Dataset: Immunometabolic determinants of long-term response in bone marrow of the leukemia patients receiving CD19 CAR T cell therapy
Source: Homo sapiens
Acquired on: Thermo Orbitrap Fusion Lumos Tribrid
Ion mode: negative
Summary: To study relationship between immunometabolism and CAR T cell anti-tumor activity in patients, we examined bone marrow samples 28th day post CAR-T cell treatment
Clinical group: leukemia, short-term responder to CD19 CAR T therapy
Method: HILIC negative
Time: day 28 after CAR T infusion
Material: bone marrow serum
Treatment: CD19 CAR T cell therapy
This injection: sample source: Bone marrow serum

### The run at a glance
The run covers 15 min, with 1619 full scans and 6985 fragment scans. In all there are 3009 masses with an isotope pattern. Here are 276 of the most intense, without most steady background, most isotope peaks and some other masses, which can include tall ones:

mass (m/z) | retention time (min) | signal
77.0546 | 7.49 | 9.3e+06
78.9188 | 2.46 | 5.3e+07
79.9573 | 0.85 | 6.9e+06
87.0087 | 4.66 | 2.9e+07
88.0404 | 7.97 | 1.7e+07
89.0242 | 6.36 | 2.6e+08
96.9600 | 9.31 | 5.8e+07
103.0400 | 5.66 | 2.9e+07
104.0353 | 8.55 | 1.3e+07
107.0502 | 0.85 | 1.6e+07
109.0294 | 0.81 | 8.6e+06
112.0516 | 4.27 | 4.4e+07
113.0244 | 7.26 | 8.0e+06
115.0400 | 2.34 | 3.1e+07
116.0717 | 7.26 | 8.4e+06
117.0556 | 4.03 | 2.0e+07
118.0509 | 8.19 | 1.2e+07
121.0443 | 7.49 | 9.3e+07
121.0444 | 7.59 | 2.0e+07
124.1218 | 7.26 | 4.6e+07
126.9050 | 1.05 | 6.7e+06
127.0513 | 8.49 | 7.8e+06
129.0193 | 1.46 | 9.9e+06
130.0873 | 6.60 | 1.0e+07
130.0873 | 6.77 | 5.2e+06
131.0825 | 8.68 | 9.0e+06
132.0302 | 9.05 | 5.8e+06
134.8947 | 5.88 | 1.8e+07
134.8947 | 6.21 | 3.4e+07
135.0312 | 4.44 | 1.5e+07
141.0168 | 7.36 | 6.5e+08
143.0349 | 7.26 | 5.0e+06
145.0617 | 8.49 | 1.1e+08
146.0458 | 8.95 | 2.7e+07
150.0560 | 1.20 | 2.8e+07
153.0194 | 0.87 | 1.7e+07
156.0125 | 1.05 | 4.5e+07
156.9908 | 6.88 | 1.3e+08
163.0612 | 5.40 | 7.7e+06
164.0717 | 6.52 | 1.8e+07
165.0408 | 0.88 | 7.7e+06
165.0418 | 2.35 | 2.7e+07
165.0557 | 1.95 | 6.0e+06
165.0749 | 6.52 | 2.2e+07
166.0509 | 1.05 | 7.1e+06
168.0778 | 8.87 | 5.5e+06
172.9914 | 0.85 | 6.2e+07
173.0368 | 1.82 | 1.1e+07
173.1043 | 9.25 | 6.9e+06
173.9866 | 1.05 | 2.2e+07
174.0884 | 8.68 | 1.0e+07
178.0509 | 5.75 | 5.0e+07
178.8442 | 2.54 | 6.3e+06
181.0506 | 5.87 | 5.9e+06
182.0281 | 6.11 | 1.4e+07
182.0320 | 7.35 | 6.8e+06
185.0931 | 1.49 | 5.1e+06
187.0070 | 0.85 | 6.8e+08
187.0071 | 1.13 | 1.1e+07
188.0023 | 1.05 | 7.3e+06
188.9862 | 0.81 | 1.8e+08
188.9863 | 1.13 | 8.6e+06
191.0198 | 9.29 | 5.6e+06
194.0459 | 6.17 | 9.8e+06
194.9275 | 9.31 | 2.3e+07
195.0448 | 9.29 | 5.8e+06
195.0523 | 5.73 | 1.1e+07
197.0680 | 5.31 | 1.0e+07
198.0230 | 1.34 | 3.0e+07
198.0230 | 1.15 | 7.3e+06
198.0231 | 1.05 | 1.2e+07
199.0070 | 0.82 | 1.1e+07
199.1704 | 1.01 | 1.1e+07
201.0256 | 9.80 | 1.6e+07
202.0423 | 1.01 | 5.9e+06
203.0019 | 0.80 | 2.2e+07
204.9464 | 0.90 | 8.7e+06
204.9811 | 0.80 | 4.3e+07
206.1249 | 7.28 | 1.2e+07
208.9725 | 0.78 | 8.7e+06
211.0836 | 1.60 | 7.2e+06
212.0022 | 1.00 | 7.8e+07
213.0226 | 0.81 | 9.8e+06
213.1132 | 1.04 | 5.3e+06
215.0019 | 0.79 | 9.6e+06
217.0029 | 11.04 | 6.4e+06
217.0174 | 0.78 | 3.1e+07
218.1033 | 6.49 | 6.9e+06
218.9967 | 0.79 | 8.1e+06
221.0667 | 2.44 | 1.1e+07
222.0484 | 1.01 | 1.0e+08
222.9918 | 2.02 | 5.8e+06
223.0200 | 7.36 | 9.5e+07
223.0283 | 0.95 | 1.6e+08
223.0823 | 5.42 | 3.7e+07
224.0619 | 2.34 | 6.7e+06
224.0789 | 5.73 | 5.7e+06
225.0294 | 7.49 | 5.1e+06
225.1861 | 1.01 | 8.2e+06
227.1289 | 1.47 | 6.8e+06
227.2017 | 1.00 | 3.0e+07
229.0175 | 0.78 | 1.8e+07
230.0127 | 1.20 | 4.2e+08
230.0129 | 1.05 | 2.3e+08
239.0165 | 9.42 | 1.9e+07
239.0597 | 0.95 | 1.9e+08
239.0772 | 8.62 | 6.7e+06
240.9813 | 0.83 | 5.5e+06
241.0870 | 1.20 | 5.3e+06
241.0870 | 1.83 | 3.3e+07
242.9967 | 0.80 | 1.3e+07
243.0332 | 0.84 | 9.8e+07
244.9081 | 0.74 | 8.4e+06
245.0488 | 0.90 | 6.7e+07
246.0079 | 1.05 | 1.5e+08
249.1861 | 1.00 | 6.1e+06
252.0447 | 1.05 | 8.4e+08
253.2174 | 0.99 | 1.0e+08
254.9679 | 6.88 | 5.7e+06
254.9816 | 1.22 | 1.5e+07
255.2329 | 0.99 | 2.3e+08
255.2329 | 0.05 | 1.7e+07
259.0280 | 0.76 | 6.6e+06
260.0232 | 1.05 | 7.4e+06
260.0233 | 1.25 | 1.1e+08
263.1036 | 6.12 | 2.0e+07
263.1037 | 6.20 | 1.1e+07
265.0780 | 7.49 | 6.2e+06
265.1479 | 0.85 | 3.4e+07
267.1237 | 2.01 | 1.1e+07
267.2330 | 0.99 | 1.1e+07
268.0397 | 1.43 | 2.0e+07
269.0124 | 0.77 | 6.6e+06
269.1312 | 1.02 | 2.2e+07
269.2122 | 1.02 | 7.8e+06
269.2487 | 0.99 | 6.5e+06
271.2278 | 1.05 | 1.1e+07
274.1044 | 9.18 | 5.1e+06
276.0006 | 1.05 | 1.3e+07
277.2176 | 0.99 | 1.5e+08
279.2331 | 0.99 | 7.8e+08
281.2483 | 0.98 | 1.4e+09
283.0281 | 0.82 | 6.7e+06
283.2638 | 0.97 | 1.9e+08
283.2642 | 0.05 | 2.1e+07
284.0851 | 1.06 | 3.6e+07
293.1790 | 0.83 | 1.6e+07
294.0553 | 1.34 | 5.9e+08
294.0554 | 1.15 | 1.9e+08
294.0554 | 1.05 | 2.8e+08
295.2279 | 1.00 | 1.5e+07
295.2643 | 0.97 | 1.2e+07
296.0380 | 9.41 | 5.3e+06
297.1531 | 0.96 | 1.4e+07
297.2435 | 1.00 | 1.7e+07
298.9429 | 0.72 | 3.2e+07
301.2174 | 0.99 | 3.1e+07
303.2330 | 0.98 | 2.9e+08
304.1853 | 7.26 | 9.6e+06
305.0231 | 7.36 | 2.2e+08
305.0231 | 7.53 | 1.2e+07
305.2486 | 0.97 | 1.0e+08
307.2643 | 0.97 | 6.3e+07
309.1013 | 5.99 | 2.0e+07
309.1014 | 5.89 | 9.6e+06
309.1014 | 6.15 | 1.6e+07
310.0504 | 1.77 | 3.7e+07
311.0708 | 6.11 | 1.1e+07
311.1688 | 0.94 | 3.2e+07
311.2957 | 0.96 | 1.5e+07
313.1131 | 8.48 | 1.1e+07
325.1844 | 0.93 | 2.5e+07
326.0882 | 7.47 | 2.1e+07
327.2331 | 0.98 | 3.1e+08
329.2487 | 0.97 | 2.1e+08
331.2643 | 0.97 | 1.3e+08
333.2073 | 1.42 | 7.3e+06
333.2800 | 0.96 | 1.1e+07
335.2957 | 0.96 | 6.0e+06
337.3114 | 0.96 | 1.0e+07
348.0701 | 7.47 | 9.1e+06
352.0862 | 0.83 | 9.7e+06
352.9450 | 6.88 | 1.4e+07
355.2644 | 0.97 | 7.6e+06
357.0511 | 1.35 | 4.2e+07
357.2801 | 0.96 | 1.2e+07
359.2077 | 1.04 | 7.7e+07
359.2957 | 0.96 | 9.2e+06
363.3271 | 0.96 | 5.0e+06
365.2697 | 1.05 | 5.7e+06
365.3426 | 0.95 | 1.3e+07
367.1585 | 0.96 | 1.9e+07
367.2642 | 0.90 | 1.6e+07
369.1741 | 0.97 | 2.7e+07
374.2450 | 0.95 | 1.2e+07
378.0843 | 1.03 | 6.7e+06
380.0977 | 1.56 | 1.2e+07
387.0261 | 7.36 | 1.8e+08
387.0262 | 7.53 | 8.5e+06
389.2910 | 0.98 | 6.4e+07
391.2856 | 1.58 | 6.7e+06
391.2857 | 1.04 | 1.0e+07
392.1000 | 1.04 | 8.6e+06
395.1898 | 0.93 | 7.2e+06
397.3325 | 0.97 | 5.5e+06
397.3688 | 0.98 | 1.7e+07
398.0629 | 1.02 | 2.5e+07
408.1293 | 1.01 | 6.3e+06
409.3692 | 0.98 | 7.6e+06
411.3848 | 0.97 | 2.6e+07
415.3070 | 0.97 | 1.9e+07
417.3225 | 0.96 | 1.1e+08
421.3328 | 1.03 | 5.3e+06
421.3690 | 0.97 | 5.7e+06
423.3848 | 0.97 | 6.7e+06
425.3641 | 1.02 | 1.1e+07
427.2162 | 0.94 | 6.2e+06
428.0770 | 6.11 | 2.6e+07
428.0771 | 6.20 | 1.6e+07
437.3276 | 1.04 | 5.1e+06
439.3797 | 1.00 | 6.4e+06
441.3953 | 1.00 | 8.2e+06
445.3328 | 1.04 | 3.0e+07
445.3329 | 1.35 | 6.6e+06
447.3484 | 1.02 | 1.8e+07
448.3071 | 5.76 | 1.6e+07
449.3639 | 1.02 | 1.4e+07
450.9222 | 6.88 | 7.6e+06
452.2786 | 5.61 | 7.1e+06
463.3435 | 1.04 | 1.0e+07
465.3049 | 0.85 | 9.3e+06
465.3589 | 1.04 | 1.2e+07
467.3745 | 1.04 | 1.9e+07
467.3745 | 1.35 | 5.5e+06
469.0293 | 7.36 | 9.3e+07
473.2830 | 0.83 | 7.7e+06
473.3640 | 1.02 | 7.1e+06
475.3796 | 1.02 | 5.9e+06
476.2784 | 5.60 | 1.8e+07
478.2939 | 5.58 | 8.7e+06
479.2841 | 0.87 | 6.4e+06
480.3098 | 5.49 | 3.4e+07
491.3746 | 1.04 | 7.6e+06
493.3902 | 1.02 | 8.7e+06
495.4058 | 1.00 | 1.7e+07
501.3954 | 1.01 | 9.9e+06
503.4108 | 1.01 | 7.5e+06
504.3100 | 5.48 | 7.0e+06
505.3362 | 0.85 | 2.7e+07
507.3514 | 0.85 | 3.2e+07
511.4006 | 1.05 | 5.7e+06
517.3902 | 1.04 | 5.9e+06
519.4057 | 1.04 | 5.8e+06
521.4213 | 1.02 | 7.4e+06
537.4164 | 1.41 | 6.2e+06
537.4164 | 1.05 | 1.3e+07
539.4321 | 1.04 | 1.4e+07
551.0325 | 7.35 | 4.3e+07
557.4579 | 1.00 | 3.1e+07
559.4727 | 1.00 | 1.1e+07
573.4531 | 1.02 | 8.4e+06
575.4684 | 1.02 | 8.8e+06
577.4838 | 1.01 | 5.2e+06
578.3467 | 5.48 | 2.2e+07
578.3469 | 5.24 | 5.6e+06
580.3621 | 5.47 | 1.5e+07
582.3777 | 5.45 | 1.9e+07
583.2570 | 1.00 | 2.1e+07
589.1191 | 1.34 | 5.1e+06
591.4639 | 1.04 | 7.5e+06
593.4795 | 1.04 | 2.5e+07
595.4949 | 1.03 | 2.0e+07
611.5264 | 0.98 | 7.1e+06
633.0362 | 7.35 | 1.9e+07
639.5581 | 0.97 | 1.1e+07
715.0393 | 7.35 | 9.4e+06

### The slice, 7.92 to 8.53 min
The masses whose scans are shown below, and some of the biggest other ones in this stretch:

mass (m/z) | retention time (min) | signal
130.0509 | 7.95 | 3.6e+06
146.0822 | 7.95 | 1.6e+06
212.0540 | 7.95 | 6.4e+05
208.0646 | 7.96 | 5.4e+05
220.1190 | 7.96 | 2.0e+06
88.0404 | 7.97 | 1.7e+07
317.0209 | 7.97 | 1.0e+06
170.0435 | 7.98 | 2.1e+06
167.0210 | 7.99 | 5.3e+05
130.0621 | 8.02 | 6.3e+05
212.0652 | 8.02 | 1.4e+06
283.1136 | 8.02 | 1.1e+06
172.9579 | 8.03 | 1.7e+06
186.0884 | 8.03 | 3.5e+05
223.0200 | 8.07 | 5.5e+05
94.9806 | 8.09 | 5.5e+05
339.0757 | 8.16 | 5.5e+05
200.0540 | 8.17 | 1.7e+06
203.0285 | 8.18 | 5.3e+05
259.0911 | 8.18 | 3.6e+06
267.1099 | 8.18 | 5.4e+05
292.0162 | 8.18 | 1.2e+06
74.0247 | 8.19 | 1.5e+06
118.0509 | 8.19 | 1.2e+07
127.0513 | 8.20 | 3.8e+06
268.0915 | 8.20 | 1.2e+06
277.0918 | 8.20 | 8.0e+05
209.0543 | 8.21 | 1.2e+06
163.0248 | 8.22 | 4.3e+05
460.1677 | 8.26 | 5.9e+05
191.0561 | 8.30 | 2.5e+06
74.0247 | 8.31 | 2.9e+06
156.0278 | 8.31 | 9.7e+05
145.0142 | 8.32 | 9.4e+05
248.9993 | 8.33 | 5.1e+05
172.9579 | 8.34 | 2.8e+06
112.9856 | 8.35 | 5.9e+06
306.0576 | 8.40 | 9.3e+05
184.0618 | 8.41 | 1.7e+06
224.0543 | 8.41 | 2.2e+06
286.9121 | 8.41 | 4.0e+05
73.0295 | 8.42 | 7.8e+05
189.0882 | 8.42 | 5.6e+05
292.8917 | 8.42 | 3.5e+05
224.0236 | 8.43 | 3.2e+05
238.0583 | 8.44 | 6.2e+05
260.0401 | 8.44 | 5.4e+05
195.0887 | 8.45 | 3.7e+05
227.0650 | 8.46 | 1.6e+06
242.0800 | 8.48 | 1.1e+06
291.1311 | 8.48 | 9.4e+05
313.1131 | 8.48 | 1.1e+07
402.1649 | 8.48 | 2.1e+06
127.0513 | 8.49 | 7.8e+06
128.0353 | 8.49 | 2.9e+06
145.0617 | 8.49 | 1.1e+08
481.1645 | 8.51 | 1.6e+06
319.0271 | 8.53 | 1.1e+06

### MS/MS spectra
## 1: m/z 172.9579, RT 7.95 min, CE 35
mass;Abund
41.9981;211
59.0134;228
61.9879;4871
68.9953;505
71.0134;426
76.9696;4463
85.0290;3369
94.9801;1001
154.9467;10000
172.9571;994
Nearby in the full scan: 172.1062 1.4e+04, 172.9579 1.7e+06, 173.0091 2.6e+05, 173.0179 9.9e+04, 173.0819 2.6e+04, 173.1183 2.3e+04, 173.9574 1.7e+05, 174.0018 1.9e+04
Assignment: Likely inorganic or metal-containing ion. (p = 0.80)

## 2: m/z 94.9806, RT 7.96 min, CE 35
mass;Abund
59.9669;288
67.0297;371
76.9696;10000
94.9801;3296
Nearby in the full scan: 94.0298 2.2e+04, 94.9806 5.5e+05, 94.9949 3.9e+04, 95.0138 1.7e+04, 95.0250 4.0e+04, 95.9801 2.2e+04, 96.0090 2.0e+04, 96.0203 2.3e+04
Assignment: Likely inorganic or metal-containing ion. A better scan would help confirm this. (p = 0.78)

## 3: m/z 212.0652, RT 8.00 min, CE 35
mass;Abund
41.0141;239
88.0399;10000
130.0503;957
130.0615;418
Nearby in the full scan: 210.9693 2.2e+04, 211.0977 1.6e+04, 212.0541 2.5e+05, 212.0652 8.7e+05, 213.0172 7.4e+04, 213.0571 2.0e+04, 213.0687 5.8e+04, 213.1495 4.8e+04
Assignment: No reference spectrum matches. No formula scored well. Low-mass fragments fit 130.0503 C5H8NO3-, 88.0399 C3H6NO2-.

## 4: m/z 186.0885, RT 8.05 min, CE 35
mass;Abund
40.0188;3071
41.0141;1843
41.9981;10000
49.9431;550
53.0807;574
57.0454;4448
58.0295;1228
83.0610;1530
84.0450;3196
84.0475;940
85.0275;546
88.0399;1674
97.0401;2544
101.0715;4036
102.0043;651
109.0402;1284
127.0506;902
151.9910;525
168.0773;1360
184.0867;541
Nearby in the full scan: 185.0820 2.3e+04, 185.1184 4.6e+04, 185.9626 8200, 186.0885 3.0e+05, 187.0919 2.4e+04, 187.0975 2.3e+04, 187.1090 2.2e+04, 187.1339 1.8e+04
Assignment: Assigned ions: 101.0715 C4H9N2O-, 57.0454 C2H5N2-, 41.9981 CNO-. Likely formula C7H13N3O3 ([M-H]-, ion C7H12N3O3-). (p = 0.99).
Structure candidates for C7H13N3O3 [M-H]-, most likely first: 5-amino-2-(1-aminoethylideneamino)-5-oxopentanoic acid, CC(N)=NC(CCC(N)=O)C(=O)O (0.08); CC(=N)NC(=O)CCC(N)C(=O)O (in silico) (0.06); CC(N)=NCC(=O)NC(C)C(=O)O (in silico) (0.03); something else (0.83)

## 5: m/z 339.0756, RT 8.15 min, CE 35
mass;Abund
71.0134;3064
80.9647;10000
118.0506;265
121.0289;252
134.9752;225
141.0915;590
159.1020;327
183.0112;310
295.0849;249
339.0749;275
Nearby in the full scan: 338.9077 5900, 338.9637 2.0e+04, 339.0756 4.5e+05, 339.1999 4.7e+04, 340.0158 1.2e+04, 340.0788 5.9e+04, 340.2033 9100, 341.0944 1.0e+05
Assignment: Likely formula C12H20O9S ([M-H]-, ion C12H19O9S-). (p = 0.99) Class: Fatty Acyls.

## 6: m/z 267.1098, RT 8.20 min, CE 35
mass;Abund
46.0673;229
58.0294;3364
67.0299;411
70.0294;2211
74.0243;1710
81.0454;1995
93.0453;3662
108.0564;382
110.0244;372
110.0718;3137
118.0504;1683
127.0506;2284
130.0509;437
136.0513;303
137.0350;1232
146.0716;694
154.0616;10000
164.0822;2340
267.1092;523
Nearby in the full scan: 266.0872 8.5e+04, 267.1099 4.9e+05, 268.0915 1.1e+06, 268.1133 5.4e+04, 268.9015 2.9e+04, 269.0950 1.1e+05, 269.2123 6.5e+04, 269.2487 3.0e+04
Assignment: N-Acetyl-L-carnosine, C11H16N4O4, [M-H]-, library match (level 2). SMILES CC(=O)NCCC(=O)NC(Cc1cnc[nH]1)C(=O)O

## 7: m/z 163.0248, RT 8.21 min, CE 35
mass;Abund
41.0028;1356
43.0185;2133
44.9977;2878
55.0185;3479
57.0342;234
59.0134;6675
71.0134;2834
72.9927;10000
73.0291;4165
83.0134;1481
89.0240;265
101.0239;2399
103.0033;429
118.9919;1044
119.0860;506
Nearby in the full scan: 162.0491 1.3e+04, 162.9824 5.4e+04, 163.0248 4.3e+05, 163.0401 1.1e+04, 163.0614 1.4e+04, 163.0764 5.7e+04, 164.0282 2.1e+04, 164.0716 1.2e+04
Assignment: Fragment formulas: 73.0291 C3H5O2-, 72.9927 C2HO3-, 59.0134 C2H3O2-, 55.0185 C3H3O-. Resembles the [M-H]- spectrum of 2,3,4,5-tetrahydroxy-6-oxohexanoic acid (O=CC(O)C(O)C(O)C(O)C(=O)O, m/z 193.0354); the precursor differs by -CH2O. Ion C5H7O6-, neutral C5H8O6. Treat the relationship as a lead only.

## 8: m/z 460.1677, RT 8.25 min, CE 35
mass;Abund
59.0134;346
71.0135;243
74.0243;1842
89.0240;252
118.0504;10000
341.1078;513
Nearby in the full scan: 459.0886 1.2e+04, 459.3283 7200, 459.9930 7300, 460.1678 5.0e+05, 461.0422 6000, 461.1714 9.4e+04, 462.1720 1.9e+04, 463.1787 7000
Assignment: Best ion formula, uncertain: C16H30NO14-. (p = 0.57)

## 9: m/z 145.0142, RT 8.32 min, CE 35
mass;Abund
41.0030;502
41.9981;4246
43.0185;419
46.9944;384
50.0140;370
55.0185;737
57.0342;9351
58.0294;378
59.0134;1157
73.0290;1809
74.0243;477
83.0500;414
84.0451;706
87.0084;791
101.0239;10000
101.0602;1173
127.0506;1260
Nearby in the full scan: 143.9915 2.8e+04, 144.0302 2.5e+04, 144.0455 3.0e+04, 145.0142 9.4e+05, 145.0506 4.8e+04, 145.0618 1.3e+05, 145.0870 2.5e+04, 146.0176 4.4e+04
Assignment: Assigned product ions: 101.0239 C4H5O3-, 73.0290 C3H5O2-, 57.0342 C3H5O-. [M-H]- of C5H6O5; best candidate, uncertain: Alpha-ketoglutaric acid, O=C(O)CCC(=O)C(=O)O. (p = 0.64).
Structure candidates for C5H6O5 [M-H]-, most likely first: Alpha-ketoglutaric acid, O=C(O)CCC(=O)C(=O)O (0.64); 3-hydroxypent-2-enedioic acid, O=C(O)C=C(O)CC(=O)O (0.14); something else (0.22)

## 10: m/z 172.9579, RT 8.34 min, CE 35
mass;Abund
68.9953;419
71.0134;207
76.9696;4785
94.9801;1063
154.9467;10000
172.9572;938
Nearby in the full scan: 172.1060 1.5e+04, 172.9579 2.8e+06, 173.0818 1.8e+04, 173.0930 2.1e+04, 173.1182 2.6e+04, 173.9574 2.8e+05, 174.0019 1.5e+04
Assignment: Likely inorganic or metal-containing ion. (p = 0.80)

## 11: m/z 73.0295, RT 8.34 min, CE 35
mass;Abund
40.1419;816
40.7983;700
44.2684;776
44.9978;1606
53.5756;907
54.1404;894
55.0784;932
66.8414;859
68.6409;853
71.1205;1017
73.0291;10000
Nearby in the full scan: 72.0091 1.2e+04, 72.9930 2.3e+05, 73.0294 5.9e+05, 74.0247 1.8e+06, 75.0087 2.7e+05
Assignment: The ion is C3H5O2-. A better scan would help confirm this.

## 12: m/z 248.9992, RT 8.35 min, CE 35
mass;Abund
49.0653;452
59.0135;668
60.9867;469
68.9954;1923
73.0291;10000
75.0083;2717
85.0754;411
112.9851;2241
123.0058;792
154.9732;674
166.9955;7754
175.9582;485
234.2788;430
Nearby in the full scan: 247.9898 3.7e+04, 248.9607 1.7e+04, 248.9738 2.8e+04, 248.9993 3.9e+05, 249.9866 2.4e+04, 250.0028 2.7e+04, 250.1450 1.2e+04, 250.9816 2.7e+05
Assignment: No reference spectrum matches. No formula scored well.

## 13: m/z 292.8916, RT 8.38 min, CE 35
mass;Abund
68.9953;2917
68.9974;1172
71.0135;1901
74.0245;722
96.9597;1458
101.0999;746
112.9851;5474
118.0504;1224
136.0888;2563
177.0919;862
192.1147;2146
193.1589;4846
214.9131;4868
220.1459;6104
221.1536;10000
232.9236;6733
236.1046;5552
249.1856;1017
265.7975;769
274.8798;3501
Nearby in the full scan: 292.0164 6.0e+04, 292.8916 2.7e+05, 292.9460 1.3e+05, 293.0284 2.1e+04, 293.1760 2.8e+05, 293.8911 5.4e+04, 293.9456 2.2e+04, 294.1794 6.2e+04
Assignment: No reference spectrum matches. No formula scored well. Neutral losses: H2O to 274.8798. Low-mass fragments fit 74.0245 C2H4NO2-, 71.0135 C3H3O2-. The spectrum may be mixed.

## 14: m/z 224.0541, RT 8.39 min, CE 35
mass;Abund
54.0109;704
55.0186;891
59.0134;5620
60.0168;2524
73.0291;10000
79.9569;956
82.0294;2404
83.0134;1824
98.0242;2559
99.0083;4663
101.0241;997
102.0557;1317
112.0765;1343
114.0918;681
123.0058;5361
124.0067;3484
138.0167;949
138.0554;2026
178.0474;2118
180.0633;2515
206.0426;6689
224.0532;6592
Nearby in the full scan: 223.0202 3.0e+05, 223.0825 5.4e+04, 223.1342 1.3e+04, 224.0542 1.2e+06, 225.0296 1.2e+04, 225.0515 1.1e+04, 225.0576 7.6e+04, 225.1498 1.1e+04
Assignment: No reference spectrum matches. No formula scored well. Neutral losses: H2O to 206.0426, CO2 to 180.0633, CH2O2 to 178.0474. Low-mass fragments fit 99.0083 C4H3O3-, 98.0242 C4H4NO2-, 82.0294 C4H4NO-, 73.0291 C3H5O2-, 59.0134 C2H3O2-.

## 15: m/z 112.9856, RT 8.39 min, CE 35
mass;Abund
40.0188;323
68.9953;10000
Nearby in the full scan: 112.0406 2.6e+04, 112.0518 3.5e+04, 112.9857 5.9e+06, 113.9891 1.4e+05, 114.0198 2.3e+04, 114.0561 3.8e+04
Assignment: Tentatively Trifluoroacetic acid, O=C(O)C(F)(F)F or a related isomer (C2HF3O2, [M-H]-). (p = 0.52).
Structure candidates for C2HF3O2 [M-H]-, most likely first: Trifluoroacetic acid, O=C(O)C(F)(F)F (0.49); something else (0.51)

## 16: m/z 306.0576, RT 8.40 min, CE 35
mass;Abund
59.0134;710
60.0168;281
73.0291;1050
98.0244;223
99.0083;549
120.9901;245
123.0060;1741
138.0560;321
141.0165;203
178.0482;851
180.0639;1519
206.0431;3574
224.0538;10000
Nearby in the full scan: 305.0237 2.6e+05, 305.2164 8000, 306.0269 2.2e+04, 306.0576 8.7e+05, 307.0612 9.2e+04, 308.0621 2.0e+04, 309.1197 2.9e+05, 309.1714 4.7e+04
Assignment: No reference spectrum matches. No formula scored well. Low-mass fragments fit 99.0083 C4H3O3-, 73.0291 C3H5O2-, 59.0134 C2H3O2-.

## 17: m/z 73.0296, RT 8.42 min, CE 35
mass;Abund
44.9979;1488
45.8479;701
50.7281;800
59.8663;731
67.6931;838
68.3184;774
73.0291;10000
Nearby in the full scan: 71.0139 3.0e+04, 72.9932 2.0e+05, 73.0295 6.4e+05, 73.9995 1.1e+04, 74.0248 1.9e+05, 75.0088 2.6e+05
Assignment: The ion is C3H5O2-. A better scan would help confirm this.

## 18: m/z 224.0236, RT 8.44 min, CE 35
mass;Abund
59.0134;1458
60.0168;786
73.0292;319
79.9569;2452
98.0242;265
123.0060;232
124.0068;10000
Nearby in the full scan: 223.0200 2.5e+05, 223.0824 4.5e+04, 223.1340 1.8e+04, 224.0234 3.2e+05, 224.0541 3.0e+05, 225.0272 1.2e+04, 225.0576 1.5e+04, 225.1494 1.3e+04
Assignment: Probably not a sample metabolite as such: calcium adduct ion, CaC8H10NO4-. (p = 0.66)

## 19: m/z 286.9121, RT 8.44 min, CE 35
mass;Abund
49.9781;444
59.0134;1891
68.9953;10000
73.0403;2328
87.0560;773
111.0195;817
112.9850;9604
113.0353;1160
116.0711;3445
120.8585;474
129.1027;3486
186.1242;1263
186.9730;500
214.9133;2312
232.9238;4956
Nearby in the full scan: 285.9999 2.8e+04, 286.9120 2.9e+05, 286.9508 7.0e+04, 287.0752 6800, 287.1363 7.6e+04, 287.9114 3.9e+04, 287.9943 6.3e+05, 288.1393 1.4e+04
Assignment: Likely inorganic or metal-containing ion. A better scan would help confirm this. (p = 0.78)

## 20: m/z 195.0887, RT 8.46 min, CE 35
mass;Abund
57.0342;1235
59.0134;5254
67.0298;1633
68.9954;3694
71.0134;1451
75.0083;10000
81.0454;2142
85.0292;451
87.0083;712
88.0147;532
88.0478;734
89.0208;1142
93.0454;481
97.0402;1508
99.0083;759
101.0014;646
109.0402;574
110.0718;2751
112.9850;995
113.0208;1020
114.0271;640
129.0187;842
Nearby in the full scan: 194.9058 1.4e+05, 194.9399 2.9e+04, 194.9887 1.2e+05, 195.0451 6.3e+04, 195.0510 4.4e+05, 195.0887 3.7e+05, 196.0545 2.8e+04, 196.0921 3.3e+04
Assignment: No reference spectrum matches. No formula scored well. Low-mass fragments fit 110.0718 C5H8N3-, 81.0454 C4H5N2-, 75.0083 C2H3O3-, 67.0298 C3H3N2-, 59.0134 C2H3O2-. The spectrum may be mixed.

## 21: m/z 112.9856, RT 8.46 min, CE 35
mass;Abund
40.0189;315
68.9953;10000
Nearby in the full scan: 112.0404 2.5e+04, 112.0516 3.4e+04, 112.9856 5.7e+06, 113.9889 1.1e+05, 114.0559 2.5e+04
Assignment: Tentatively Trifluoroacetic acid, O=C(O)C(F)(F)F or a related isomer (C2HF3O2, [M-H]-). (p = 0.52).
Structure candidates for C2HF3O2 [M-H]-, most likely first: Trifluoroacetic acid, O=C(O)C(F)(F)F (0.49); something else (0.51)

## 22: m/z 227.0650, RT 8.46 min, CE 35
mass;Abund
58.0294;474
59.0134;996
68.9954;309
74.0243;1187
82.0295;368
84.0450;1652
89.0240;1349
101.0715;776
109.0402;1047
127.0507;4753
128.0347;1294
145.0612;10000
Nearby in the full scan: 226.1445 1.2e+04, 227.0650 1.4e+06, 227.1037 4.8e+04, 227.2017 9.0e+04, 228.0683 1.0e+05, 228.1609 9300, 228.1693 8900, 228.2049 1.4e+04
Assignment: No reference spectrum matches. No formula scored well. Low-mass fragments fit 145.0612 C5H9N2O3-, 128.0347 C5H6NO3-, 127.0507 C5H7N2O2-, 89.0240 C3H5O3-, 84.0450 C4H6NO-.

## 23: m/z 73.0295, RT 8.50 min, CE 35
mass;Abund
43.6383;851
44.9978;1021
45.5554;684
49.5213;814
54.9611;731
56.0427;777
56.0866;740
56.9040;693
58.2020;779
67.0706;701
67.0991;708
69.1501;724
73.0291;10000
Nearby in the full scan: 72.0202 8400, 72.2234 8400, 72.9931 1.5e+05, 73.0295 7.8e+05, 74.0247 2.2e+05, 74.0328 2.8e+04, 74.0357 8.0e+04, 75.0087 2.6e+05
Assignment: Best ion formula, uncertain: C3H5O2-. May be an in-source fragment.

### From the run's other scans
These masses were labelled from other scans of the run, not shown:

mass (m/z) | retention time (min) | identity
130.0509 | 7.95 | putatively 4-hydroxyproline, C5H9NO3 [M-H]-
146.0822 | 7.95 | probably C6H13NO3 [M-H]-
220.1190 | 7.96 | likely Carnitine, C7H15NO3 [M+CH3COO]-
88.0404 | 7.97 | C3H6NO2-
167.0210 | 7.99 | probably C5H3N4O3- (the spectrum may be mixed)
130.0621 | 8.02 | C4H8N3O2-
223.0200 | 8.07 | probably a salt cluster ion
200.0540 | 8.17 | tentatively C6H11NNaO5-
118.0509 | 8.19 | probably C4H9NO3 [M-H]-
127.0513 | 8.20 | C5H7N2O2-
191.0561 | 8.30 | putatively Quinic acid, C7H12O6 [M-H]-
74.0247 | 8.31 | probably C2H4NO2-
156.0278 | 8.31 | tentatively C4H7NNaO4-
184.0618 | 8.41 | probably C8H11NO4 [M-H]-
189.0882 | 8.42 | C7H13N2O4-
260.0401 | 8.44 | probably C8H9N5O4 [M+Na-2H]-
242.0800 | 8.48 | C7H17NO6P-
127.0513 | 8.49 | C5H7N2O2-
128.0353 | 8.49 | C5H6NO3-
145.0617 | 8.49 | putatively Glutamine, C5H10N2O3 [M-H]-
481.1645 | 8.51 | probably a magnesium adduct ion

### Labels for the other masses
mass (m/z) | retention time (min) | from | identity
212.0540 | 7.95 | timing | probably [M-H+CH3COONa]- of the molecule that gives 130.0509 (putatively 4-hydroxyproline)
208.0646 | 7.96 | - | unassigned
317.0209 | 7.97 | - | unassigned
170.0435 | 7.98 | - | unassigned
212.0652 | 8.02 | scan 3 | unassigned
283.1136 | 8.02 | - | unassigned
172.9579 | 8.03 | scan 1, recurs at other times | probably an inorganic or metal-containing ion (perhaps background, or a peak's tail)
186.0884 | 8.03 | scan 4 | probably C7H13N3O3 [M-H]-
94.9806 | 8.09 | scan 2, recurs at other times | probably an inorganic or metal-containing ion (perhaps background, or a peak's tail)
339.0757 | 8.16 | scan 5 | probably C12H20O9S [M-H]-
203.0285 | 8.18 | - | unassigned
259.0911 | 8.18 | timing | probably [2M+Na-2H]- of the molecule that gives 118.0509 (C4H9NO3)
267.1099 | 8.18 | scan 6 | putatively N-Acetyl-L-carnosine, C11H16N4O4 [M-H]-
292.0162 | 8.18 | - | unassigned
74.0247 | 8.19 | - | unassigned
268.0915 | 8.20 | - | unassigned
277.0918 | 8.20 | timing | probably [2M+Na-2H]- of the molecule that gives 127.0513 (C5H8N2O2)
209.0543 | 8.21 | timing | probably [M-H+CH3COONa]- of the molecule that gives 127.0513 (C5H8N2O2)
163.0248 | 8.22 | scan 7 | probably C5H8O6 [M-H]-
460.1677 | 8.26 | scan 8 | tentatively C16H30NO14-
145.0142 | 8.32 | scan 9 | tentatively Alpha-ketoglutaric acid, C5H6O5 [M-H]-
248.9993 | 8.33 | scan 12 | unassigned
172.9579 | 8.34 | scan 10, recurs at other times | probably an inorganic or metal-containing ion (perhaps background, or a peak's tail)
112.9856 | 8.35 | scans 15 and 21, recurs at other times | tentatively Trifluoroacetic acid or an isomer, C2HF3O2 [M-H]-, usually a lab contaminant (perhaps background, or a peak's tail)
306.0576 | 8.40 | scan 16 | unassigned
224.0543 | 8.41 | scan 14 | unassigned
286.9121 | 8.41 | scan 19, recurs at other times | probably an inorganic or metal-containing ion (perhaps background, or a peak's tail)
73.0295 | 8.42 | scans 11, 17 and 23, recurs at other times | probably C3H5O2- (perhaps background, or a peak's tail)
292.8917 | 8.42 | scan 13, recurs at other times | unassigned (perhaps background, or a peak's tail)
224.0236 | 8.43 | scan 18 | probably a calcium adduct ion
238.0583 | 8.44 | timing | probably [M-H]- of the molecule that gives 260.0401 (C8H9N5O4)
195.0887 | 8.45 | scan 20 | unassigned
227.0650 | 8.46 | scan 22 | unassigned
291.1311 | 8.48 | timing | probably [2M-H]- of the molecule that gives 145.0617 (putatively Glutamine)
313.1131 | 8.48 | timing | probably [2M+Na-2H]- of the molecule that gives 145.0617 (putatively Glutamine)
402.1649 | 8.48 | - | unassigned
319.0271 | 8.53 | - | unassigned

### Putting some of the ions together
- At 7.95 min, 2 masses probably come from one molecule, putatively 4-hydroxyproline (C5H9NO3): 130.0509 [M-H]- and 212.0540 [M-H+CH3COONa]-.
- At 8.19 min, 2 masses probably come from one molecule, C4H9NO3: 118.0509 [M-H]- and 259.0911 [2M+Na-2H]-.
- At 8.20 min, 3 masses probably come from one molecule, C5H8N2O2: 127.0513 [M-H]-, 209.0543 [M-H+CH3COONa]- and 277.0918 [2M+Na-2H]-.
- At 8.44 min, 2 masses probably come from one molecule, C8H9N5O4: 260.0401 [M+Na-2H]- and 238.0583 [M-H]-.
- At 8.49 min, 3 masses probably come from one molecule, putatively Glutamine (C5H10N2O3): 145.0617 [M-H]-, 291.1311 [2M-H]- and 313.1131 [2M+Na-2H]-.